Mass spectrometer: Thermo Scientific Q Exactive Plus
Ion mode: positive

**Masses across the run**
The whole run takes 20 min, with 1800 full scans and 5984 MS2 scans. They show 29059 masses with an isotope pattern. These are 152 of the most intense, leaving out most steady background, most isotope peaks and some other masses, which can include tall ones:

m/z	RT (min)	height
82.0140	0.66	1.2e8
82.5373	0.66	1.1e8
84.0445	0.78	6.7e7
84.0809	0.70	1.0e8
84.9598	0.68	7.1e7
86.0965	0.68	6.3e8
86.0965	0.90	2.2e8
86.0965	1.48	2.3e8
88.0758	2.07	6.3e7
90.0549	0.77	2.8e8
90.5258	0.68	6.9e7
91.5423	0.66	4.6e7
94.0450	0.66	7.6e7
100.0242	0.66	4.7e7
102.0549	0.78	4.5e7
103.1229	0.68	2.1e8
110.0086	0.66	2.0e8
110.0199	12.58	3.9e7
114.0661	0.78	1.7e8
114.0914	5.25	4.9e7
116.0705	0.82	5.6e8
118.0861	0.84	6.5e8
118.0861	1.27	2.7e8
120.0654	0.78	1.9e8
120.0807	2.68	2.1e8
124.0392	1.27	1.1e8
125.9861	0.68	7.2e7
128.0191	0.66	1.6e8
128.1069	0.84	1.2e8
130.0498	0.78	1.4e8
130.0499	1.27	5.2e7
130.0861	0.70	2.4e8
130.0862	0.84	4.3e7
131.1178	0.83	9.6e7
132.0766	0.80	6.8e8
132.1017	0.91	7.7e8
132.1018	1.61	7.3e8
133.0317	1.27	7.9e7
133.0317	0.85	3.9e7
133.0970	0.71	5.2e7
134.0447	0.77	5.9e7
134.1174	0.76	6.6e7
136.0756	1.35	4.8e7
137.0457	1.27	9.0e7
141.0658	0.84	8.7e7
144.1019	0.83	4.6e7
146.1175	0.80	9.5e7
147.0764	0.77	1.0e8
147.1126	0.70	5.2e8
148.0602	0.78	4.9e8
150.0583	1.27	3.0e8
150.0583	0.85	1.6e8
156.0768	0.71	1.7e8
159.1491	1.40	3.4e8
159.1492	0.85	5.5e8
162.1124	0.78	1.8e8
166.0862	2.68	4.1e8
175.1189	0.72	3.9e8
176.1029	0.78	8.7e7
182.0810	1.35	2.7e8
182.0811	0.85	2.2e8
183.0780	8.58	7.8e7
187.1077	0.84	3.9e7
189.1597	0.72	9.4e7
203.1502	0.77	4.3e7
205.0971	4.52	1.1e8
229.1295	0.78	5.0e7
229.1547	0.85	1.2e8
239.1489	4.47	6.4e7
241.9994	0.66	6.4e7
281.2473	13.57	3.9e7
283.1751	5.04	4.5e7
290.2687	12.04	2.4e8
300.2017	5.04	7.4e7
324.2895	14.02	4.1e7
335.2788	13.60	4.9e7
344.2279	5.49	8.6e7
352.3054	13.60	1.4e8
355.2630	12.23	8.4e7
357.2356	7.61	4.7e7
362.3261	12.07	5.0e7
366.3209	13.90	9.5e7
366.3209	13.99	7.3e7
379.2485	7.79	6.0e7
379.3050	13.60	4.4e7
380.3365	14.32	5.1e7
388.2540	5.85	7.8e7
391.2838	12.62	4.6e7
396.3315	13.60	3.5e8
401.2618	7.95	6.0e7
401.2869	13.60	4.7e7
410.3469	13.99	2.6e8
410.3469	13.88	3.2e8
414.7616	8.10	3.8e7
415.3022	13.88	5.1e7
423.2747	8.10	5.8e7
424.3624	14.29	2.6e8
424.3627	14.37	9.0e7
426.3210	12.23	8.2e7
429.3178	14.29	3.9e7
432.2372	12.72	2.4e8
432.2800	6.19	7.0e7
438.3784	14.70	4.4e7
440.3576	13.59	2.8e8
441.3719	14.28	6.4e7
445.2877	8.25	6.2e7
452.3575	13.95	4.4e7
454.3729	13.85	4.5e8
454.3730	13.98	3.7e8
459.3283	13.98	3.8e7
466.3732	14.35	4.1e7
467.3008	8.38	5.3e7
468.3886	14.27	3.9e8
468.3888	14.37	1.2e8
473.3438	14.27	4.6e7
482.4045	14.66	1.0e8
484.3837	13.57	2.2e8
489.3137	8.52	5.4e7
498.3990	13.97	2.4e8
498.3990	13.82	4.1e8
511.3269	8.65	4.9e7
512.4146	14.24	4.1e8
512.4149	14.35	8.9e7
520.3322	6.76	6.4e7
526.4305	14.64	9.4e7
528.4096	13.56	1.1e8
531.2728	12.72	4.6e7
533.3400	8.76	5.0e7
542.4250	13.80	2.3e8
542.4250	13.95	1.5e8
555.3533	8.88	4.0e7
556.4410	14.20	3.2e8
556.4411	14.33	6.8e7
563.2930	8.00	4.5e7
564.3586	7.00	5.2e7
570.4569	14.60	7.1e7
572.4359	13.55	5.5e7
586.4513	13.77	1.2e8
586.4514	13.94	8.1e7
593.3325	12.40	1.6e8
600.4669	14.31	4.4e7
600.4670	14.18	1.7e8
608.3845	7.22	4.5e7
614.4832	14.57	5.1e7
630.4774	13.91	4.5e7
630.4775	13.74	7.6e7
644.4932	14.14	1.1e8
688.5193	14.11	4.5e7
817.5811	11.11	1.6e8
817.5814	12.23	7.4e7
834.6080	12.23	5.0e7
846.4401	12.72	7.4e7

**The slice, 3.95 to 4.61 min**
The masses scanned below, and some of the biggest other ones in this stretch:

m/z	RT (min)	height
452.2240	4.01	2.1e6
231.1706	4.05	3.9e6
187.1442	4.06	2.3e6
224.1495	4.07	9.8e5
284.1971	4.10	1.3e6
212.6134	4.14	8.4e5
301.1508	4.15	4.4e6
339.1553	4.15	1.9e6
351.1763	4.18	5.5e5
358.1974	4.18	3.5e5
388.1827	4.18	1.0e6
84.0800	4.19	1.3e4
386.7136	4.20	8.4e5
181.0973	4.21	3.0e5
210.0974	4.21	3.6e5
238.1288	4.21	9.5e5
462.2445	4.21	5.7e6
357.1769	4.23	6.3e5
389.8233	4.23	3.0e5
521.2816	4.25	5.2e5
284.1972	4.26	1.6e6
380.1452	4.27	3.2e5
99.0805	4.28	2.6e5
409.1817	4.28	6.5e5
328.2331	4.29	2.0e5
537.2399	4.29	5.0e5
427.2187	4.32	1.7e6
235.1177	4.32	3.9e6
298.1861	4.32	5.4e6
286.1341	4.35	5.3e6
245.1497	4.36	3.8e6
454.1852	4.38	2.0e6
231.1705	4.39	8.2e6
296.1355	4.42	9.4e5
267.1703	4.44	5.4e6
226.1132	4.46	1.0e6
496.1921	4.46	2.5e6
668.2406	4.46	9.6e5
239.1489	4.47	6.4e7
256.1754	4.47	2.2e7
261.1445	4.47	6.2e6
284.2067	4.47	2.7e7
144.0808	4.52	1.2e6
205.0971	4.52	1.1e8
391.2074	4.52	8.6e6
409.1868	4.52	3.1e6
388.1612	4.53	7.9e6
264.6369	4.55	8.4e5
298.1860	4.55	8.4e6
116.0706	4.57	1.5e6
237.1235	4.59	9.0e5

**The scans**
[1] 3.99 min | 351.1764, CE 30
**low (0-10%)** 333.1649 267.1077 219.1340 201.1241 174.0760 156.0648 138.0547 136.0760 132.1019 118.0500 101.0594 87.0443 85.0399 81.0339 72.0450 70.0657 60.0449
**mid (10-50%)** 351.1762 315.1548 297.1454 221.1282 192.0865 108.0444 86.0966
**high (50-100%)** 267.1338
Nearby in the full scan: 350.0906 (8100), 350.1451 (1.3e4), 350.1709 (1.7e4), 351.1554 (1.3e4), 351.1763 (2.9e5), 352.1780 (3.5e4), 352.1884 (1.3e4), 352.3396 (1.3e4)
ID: Likely formula C14H26N2O8 ([M+H]+, ion C14H27N2O8+). Estimated probability 0.93. Likely class: Carboxylic acids and derivatives.
Peaks: 70.0657 C4H8N+; 81.0339 C5H5O+; 85.0399 C3H5N2O+; 86.0966 C5H12N+; 87.0443 C4H7O2+; 101.0594 C5H9O2+; 108.0444 C6H6NO+; 118.0500 C4H8NO3+; 132.1019 C6H14NO2+; 136.0760 C8H10NO+; 156.0648 C7H10NO3+; 174.0760 C7H12NO4+; 192.0865 C7H14NO5+; 201.1241 C9H17N2O3+; 219.1340 C9H19N2O4+; 221.1282 C12H17N2O2+; 267.1338 C13H19N2O4+; 297.1454 C14H21N2O5+; 315.1548 C14H23N2O6+; 333.1649 C14H25N2O7+; 351.1762 C14H27N2O8+ (precursor)

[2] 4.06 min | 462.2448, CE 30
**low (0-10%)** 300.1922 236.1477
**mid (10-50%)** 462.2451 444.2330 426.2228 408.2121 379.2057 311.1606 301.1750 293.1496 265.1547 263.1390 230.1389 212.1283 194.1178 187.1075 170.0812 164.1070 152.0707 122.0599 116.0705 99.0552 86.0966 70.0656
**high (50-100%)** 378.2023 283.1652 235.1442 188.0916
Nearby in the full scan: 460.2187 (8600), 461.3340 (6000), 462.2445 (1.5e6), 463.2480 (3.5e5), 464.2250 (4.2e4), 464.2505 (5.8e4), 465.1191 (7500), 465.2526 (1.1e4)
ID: Likely formula C20H35N3O9 ([M+H]+, ion C20H36N3O9+). Estimated probability 0.86.
Ranked candidates for C20H35N3O9 [M+H]+: CC(C)CC(NC(=O)C(C)NCC(=O)C(O)C(O)C(O)CO)C(=O)N1CCCC1C(=O)O (in silico) (0.07); CCC(C)C(NC(=O)C(C)NCC(=O)C(O)C(O)C(O)CO)C(=O)N1CCCC1C(=O)O (in silico) (0.05); other (0.88)
Peaks: 70.0656 C4H8N+; 86.0966 C5H12N+; 99.0552 C4H7N2O+; 116.0705 C5H10NO2+; 122.0599 C7H8NO+; 152.0707 C8H10NO2+; 164.1070 C10H14NO+; 170.0812 C8H12NO3+; 187.1075 C8H15N2O3+; 188.0916 C8H14NO4+; 194.1178 C11H16NO2+; 212.1283 C11H18NO3+; 230.1389 C11H20NO4+; 235.1442 C13H19N2O2+; 265.1547 C14H21N2O3+; 283.1652 C14H23N2O4+; 300.1922 C14H26N3O4+; 301.1750 C14H25N2O5+; 311.1606 C15H23N2O5+; 378.2023 C19H28N3O5+; 408.2121 C20H30N3O6+; 426.2228 C20H32N3O7+; 444.2330 C20H34N3O8+; 462.2451 C20H36N3O9+ (precursor)

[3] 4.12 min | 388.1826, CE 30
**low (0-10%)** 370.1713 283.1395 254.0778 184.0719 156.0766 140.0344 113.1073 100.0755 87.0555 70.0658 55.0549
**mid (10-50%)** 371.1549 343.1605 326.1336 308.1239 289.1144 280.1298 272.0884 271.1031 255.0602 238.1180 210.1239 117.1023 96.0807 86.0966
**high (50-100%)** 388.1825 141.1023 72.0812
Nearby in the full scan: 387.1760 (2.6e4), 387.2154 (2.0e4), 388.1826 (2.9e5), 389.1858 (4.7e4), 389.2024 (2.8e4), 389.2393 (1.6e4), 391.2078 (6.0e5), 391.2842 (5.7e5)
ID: Likely formula C15H25N5O7 ([M+H]+, ion C15H26N5O7+). Estimated probability 0.83.
Peaks: 55.0549 C4H7+; 70.0658 C4H8N+; 72.0812 C4H10N+; 86.0966 C5H12N+; 87.0555 C3H7N2O+; 96.0807 C6H10N+; 100.0755 C5H10NO+; 113.1073 C6H13N2+; 117.1023 C5H13N2O+; 140.0344 C6H6NO3+; 141.1023 C7H13N2O+; 156.0766 C6H10N3O2+; 184.0719 C7H10N3O3+; 210.1239 C10H16N3O2+; 238.1180 C11H16N3O3+; 254.0778 C10H12N3O5+; 271.1031 C10H15N4O5+; 272.0884 C10H14N3O6+; 280.1298 C13H18N3O4+; 283.1395 C12H19N4O4+; 289.1144 C10H17N4O6+; 308.1239 C14H18N3O5+; 326.1336 C14H20N3O6+; 343.1605 C14H23N4O6+; 370.1713 C15H24N5O6+; 371.1549 C15H23N4O7+; 388.1825 C15H26N5O7+ (precursor)

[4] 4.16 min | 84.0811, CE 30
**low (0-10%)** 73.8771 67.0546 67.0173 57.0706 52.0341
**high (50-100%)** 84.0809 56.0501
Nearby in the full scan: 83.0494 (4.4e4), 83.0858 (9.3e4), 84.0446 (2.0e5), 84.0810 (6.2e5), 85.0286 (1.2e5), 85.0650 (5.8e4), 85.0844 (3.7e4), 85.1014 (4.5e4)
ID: Composition C5H10N+; not identified further. Estimated probability 1.00.
Ranked candidates: Prolinol, OCC1CCCN1 as [M+H-H2O]+ (0.10); piperidin-3-ol, OC1CCCNC1 as [M+H-H2O]+ (0.10); Tetrahydropyridine, C1=CNCCC1 as [M+H]+ (0.05); other (0.75)
Peaks: 56.0501 C3H6N+; 57.0706 C4H9+; 67.0546 C5H7+; 84.0809 C5H10N+ (precursor)

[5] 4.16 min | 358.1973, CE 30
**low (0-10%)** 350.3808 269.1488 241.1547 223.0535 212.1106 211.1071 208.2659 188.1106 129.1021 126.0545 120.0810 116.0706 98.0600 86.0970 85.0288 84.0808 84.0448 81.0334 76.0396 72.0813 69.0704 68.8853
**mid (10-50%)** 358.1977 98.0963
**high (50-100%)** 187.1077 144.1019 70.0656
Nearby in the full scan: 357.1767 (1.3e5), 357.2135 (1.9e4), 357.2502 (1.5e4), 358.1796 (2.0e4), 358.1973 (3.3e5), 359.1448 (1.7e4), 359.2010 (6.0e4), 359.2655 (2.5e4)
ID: Likely formula C16H27N3O6 ([M+H]+, ion C16H28N3O6+). Estimated probability 0.72.
Ranked candidates for C16H27N3O6 [M+H]+: Belactosin C, CCC(C)C1C(=O)OC1C(=O)NCCCC(NC(=O)C(C)N)C(=O)O (0.14); CC(O)C(=O)NC(C(=O)N1CCCC1C(=O)NC(C)C(=O)O)C(C)C (in silico) (0.06); other (0.80)
Peaks: 69.0704 C5H9+; 70.0656 C4H8N+; 76.0396 C2H6NO2+; 84.0808 C5H10N+; 98.0600 C5H8NO+; 98.0963 C6H12N+; 116.0706 C5H10NO2+; 126.0545 C6H8NO2+; 144.1019 C7H14NO2+; 187.1077 C8H15N2O3+; 241.1547 C12H21N2O3+; 269.1488 C13H21N2O4+; 358.1977 C16H28N3O6+ (precursor)

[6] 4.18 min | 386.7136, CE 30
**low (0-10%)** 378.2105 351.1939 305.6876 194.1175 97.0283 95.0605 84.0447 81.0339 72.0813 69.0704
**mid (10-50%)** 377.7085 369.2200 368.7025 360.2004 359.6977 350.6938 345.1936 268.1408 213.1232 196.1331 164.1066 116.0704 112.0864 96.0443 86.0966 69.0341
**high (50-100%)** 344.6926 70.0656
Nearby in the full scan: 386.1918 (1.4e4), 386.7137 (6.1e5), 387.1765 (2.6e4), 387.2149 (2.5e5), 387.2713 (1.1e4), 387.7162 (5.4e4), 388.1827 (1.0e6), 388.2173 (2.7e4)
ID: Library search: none. Formula: undetermined. Neutral losses: H2O to 368.7025. By mass alone: 116.0704 C5H10NO2+, 112.0864 C5H10N3+, 97.0283 C5H5O2+, 96.0443 C5H6NO+, 86.0966 C5H12N+, 84.0447 C4H6NO+, 81.0339 C5H5O+, 72.0813 C4H10N+, 70.0656 C4H8N+, 69.0341 C4H5O+. Commonly read as 86.0966 (leucine or isoleucine immonium), 70.0656 (proline immonium), though other structures fit.

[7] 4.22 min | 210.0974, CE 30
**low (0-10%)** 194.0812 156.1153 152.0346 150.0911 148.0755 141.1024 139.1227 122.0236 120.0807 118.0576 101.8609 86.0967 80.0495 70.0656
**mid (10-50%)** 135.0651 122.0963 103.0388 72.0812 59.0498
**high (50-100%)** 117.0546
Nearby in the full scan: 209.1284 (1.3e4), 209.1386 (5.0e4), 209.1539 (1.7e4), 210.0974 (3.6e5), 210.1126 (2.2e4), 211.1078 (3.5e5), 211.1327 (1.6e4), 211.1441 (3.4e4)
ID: Likely formula C7H12O6 ([M+NH4]+, ion C7H16NO6+). Estimated probability 0.83.
Ranked candidates for C7H12O6 [M+NH4]+: 2-(2-hydroxyacetyl)oxypropyl 2-hydroxyacetate, CC(COC(=O)CO)OC(=O)CO (0.15); other (0.85)
Peaks: 59.0498 C3H7O+; 103.0388 C4H7O3+; 117.0546 C5H9O3+; 135.0651 C5H11O4+

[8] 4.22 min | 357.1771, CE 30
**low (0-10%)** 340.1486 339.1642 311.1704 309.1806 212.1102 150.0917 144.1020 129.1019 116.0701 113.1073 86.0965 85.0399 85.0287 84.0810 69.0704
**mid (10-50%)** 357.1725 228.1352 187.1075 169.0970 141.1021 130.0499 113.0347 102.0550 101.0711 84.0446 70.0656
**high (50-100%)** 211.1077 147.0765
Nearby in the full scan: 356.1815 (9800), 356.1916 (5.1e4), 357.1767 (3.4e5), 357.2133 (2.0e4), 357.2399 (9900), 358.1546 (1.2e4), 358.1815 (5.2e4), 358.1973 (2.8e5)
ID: Likely formula C15H24N4O6 ([M+H]+, ion C15H25N4O6+). Estimated probability 0.97. Likely class: Carboxylic acids and derivatives.
Ranked candidates for C15H24N4O6 [M+H]+: CC(C)CC1NC(=O)C(CC(=O)NC(CCC(N)=O)C(=O)O)NC1=O (in silico) (0.12); other (0.88)
Peaks: 70.0656 C4H8N+; 84.0446 C4H6NO+; 84.0810 C5H10N+; 85.0399 C3H5N2O+; 86.0965 C5H12N+; 101.0711 C4H9N2O+; 102.0550 C4H8NO2+; 113.0347 C4H5N2O2+; 129.1019 C6H13N2O+; 130.0499 C5H8NO3+; 141.1021 C7H13N2O+; 144.1020 C7H14NO2+; 147.0765 C5H11N2O3+; 150.0917 C9H12NO+; 169.0970 C8H13N2O2+; 187.1075 C8H15N2O3+; 211.1077 C10H15N2O3+; 228.1352 C10H18N3O3+

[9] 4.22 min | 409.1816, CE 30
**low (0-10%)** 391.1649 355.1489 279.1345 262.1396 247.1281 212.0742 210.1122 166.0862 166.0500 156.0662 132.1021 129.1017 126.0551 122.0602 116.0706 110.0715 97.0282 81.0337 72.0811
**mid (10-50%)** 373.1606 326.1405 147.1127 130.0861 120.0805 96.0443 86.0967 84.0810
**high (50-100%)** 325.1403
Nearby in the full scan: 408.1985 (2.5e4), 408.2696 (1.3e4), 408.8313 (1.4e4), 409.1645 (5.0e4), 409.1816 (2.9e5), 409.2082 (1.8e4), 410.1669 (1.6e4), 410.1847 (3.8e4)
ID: Likely formula C16H28N2O10 ([M+H]+, ion C16H29N2O10+). Estimated probability 0.91.
Ranked candidates for C16H28N2O10 [M+H]+: N-(1-deoxyfructos-1-yl)-isoleucyl-aspartate, CCC(C)C(NCC1(O)OCC(O)C(O)C1O)C(=O)NC(CC(=O)O)C(=O)O (0.11); CC(C)CC(NC(=O)C(CC(=O)O)NCC(=O)C(O)C(O)C(O)CO)C(=O)O (in silico) (0.07); other (0.82)
Peaks: 72.0811 C4H10N+; 81.0337 C5H5O+; 84.0810 C5H10N+; 86.0967 C5H12N+; 96.0443 C5H6NO+; 97.0282 C5H5O2+; 116.0706 C5H10NO2+; 120.0805 C8H10N+; 122.0602 C7H8NO+; 126.0551 C6H8NO2+; 129.1017 C6H13N2O+; 130.0861 C6H12NO2+; 132.1021 C6H14NO2+; 147.1127 C6H15N2O2+; 156.0662 C7H10NO3+; 166.0500 C8H8NO3+; 166.0862 C9H12NO2+; 210.1122 C11H16NO3+; 247.1281 C10H19N2O5+; 279.1345 C14H19N2O4+; 325.1403 C15H21N2O6+; 355.1489 C16H23N2O7+; 373.1606 C16H25N2O8+

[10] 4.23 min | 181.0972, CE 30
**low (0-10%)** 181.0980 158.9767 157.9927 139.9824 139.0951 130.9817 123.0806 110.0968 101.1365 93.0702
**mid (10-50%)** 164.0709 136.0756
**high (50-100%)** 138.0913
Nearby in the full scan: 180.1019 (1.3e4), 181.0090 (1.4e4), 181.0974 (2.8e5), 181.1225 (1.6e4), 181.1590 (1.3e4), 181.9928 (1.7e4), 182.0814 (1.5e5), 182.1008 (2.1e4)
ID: Composition C9H13N2O2+; not identified further. Estimated probability 1.00.
Peaks: 110.0968 C7H12N+; 136.0756 C8H10NO+; 138.0913 C8H12NO+; 164.0709 C9H10NO2+; 181.0980 C9H13N2O2+ (precursor)

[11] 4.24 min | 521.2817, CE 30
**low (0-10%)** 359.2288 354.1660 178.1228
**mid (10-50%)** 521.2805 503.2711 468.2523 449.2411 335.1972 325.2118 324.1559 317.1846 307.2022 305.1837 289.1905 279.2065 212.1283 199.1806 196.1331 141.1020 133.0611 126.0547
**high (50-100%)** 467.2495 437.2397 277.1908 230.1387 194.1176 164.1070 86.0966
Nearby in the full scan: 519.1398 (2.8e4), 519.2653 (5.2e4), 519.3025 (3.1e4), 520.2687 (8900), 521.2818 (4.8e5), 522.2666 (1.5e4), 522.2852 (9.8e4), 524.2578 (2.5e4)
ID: Likely formula C22H40N4O10 ([M+H]+, ion C22H41N4O10+). Estimated probability 0.90. Likely class: Carboxylic acids and derivatives.
Peaks: 86.0966 C5H12N+; 126.0547 C6H8NO2+; 133.0611 C4H9N2O3+; 141.1020 C7H13N2O+; 164.1070 C10H14NO+; 178.1228 C11H16NO+; 194.1176 C11H16NO2+; 196.1331 C11H18NO2+; 199.1806 C11H23N2O+; 212.1283 C11H18NO3+; 230.1387 C11H20NO4+; 277.1908 C16H25N2O2+; 279.2065 C16H27N2O2+; 307.2022 C17H27N2O3+; 324.1559 C17H24O6+•; 325.2118 C17H29N2O4+; 359.2288 C16H31N4O5+; 449.2411 C22H33N4O6+; 467.2495 C22H35N4O7+; 503.2711 C22H39N4O9+; 521.2805 C22H41N4O10+ (precursor)

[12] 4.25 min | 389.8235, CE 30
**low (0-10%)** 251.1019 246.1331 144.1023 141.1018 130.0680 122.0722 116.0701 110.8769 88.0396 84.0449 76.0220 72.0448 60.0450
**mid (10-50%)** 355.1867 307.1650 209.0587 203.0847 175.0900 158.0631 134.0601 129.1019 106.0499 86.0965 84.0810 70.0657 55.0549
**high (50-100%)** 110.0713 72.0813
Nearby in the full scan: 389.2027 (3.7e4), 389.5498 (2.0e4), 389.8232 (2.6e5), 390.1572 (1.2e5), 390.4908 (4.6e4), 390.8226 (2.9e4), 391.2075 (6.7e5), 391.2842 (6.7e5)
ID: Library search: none. Formula: undetermined. By mass alone: 144.1023 C7H14NO2+, 116.0701 C5H10NO2+, 110.0713 C5H8N3+, 106.0499 C3H8NO3+, 88.0396 C3H6NO2+, 86.0965 C5H12N+, 84.0810 C5H10N+, 84.0449 C4H6NO+, 72.0813 C4H10N+, 72.0448 C3H6NO+, 70.0657 C4H8N+, 60.0450 C2H6NO+, 55.0549 C4H7+. Commonly read as 110.0713 (histidine immonium), 86.0965 (leucine or isoleucine immonium), 84.0810 (lysine or pipecolate immonium), though other structures fit. The spectrum may be mixed.

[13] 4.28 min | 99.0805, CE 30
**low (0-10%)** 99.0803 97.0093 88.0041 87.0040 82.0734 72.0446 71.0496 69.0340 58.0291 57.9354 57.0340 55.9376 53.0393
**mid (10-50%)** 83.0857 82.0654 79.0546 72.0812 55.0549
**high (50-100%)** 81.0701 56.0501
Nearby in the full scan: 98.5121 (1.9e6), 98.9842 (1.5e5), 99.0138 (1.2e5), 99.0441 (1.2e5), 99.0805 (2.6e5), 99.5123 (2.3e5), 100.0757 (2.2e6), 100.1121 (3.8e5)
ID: Likely formula C6H10O ([M+H]+, ion C6H11O+). The spectrum may be mixed.

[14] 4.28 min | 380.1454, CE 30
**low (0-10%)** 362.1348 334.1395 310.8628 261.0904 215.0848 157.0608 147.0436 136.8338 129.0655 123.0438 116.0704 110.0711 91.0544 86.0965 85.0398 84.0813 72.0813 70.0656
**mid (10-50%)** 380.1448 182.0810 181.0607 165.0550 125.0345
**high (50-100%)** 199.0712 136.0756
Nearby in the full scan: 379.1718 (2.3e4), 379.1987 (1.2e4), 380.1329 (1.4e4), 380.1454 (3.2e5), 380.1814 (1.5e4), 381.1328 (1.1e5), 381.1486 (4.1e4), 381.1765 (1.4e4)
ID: Ion formula probably C17H22N3O7+. Estimated probability 0.75.
Peaks: 70.0656 C4H8N+; 72.0813 C4H10N+; 86.0965 C5H12N+; 125.0345 C5H5N2O2+; 129.0655 C5H9N2O2+; 136.0756 C8H10NO+; 157.0608 C6H9N2O3+; 165.0550 C9H9O3+; 181.0607 C8H9N2O3+; 182.0810 C9H12NO3+; 199.0712 C8H11N2O4+; 334.1395 C16H20N3O5+; 380.1448 C17H22N3O7+ (precursor)

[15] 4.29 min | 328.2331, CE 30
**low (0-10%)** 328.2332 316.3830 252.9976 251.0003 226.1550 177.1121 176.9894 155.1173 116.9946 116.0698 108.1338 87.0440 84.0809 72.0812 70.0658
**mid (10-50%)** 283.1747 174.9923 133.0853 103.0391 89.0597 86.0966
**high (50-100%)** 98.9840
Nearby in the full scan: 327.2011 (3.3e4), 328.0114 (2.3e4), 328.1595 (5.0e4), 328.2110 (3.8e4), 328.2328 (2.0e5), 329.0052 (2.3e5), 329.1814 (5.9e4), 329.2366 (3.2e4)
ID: Ion formula probably C14H34NO7+. The call may need more than this one scan. Some main peaks are unassigned, so the spectrum may be mixed.

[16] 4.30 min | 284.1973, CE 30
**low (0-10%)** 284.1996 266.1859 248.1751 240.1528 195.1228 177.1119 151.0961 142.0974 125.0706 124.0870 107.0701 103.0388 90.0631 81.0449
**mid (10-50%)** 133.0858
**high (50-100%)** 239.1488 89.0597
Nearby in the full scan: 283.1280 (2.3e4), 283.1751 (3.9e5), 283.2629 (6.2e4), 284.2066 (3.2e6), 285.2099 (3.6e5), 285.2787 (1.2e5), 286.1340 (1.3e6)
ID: Likely formula C14H25N3O3 ([M+H]+, ion C14H26N3O3+). Some main peaks are unassigned, so the spectrum may be mixed. The spectrum may be mixed.

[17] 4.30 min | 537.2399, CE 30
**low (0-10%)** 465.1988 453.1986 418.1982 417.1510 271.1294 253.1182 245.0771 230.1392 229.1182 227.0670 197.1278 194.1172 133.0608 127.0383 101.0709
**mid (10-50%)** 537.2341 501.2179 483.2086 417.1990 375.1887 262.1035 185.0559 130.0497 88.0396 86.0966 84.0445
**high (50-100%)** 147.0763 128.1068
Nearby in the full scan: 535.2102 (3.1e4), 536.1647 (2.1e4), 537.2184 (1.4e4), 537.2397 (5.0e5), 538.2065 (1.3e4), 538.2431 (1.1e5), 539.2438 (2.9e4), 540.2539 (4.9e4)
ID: Likely formula C21H36N4O12 ([M+H]+, ion C21H37N4O12+). Estimated probability 0.90.
Peaks: 84.0445 C4H6NO+; 86.0966 C5H12N+; 88.0396 C3H6NO2+; 101.0709 C4H9N2O+; 127.0383 C6H7O3+; 128.1068 C7H14NO+; 130.0497 C5H8NO3+; 133.0608 C4H9N2O3+; 147.0763 C5H11N2O3+; 185.0559 C7H9N2O4+; 194.1172 C11H16NO2+; 197.1278 C10H17N2O2+; 227.0670 C9H11N2O5+; 229.1182 C10H17N2O4+; 230.1392 C11H20NO4+; 245.0771 C9H13N2O6+; 253.1182 C12H17N2O4+; 262.1035 C9H16N3O6+; 271.1294 C12H19N2O5+; 417.1510 C17H25N2O10+; 417.1990 C17H29N4O8+; 483.2086 C21H31N4O9+; 501.2179 C21H33N4O10+; 537.2341 C21H37N4O12+ (precursor)

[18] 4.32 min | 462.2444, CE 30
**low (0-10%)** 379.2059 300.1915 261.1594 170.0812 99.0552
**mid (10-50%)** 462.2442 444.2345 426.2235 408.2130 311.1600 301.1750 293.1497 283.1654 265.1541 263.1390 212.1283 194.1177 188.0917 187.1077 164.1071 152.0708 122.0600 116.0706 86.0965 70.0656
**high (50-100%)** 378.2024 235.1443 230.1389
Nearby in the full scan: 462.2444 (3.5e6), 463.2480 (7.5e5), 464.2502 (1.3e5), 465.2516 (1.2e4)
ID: Likely formula C20H35N3O9 ([M+H]+, ion C20H36N3O9+). This scan alone may not settle the call. Estimated probability 0.77.
Peaks: 70.0656 C4H8N+; 86.0965 C5H12N+; 99.0552 C4H7N2O+; 116.0706 C5H10NO2+; 122.0600 C7H8NO+; 152.0708 C8H10NO2+; 164.1071 C10H14NO+; 170.0812 C8H12NO3+; 187.1077 C8H15N2O3+; 188.0917 C8H14NO4+; 194.1177 C11H16NO2+; 212.1283 C11H18NO3+; 230.1389 C11H20NO4+; 235.1443 C13H19N2O2+; 265.1541 C14H21N2O3+; 283.1654 C14H23N2O4+; 300.1915 C14H26N3O4+; 301.1750 C14H25N2O5+; 311.1600 C15H23N2O5+; 378.2024 C19H28N3O5+; 408.2130 C20H30N3O6+; 426.2235 C20H32N3O7+; 444.2345 C20H34N3O8+; 462.2442 C20H36N3O9+ (precursor)

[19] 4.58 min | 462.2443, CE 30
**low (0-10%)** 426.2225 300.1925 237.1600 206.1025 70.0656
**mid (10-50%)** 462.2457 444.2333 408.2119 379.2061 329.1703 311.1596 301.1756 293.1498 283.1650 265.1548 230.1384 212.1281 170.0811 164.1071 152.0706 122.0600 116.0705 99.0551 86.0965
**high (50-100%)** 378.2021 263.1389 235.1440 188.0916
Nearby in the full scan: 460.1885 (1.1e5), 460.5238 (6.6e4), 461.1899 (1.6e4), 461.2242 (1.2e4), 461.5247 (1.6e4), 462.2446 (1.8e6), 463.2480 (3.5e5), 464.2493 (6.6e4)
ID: Likely formula C20H35N3O9 ([M+H]+, ion C20H36N3O9+). Estimated probability 0.88.
Ranked candidates for C20H35N3O9 [M+H]+: CC(C)CC(NC(=O)C(C)NCC(=O)C(O)C(O)C(O)CO)C(=O)N1CCCC1C(=O)O (in silico) (0.07); CCC(C)C(NC(=O)C(C)NCC(=O)C(O)C(O)C(O)CO)C(=O)N1CCCC1C(=O)O (in silico) (0.05); other (0.88)
Peaks: 70.0656 C4H8N+; 86.0965 C5H12N+; 99.0551 C4H7N2O+; 116.0705 C5H10NO2+; 122.0600 C7H8NO+; 152.0706 C8H10NO2+; 164.1071 C10H14NO+; 170.0811 C8H12NO3+; 188.0916 C8H14NO4+; 206.1025 C8H16NO5+; 212.1281 C11H18NO3+; 230.1384 C11H20NO4+; 235.1440 C13H19N2O2+; 237.1600 C13H21N2O2+; 265.1548 C14H21N2O3+; 283.1650 C14H23N2O4+; 300.1925 C14H26N3O4+; 301.1756 C14H25N2O5+; 311.1596 C15H23N2O5+; 329.1703 C15H25N2O6+; 378.2021 C19H28N3O5+; 408.2119 C20H30N3O6+; 426.2225 C20H32N3O7+; 444.2333 C20H34N3O8+; 462.2457 C20H36N3O9+ (precursor)

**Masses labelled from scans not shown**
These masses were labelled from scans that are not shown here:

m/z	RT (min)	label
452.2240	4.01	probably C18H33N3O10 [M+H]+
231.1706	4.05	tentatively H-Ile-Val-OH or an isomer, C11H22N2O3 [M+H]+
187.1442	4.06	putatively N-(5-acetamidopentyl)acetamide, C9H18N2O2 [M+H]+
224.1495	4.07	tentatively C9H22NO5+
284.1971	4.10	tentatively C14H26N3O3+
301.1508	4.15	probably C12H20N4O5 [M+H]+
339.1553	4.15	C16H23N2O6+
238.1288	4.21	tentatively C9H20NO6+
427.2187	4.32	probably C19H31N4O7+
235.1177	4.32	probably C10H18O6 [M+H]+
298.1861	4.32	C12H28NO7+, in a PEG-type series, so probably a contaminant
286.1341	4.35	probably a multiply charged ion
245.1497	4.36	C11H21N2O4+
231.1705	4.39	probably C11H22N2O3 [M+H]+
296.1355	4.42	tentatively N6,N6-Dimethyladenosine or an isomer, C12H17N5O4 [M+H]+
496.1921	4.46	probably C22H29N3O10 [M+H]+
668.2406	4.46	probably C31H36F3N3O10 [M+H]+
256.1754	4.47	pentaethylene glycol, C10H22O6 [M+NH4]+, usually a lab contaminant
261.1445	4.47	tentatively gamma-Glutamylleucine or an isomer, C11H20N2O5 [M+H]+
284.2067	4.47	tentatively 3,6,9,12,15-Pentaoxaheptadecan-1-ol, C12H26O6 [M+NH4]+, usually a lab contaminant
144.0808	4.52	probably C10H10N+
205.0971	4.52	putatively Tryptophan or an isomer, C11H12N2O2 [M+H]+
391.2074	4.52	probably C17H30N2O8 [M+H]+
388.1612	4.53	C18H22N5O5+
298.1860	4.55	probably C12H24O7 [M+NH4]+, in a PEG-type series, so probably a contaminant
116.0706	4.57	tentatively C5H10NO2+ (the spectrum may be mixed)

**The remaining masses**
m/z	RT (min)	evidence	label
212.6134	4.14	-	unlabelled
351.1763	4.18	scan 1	probably C14H26N2O8 [M+H]+
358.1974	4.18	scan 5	probably C16H27N3O6 [M+H]+
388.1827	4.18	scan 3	probably C15H25N5O7 [M+H]+
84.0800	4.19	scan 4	C5H10N+
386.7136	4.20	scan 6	unlabelled
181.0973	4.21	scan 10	C9H13N2O2+
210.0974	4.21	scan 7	probably C7H12O6 [M+NH4]+
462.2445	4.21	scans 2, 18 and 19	probably C20H35N3O9 [M+H]+
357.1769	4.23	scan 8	probably C15H24N4O6 [M+H]+
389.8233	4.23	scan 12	unlabelled
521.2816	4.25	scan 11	probably C22H40N4O10 [M+H]+
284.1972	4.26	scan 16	probably C14H25N3O3 [M+H]+ (the spectrum may be mixed)
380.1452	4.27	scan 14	tentatively C17H22N3O7+
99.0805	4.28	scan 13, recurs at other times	probably C6H10O [M+H]+ (the spectrum may be mixed) (perhaps background, or a peak's tail)
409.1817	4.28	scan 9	probably C16H28N2O10 [M+H]+
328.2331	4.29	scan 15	tentatively C14H34NO7+ (the spectrum may be mixed)
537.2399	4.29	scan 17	probably C21H36N4O12 [M+H]+
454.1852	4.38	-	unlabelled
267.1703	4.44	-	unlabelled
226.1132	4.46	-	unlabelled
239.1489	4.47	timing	probably [M+H]+ of the molecule that gives 256.1754 (pentaethylene glycol), usually a lab contaminant
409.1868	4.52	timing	probably [2M+H]+ of the molecule that gives 205.0971 (putatively Tryptophan or an isomer)
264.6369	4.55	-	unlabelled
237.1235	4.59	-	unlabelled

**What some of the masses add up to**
- At 4.47 min, 2 masses probably come from one molecule, pentaethylene glycol (C10H22O6), usually a lab contaminant: 256.1754 [M+NH4]+ and 239.1489 [M+H]+.
- At 4.52 min, 2 masses probably come from one molecule, putatively Tryptophan or an isomer (C11H12N2O2): 205.0971 [M+H]+ and 409.1868 [2M+H]+.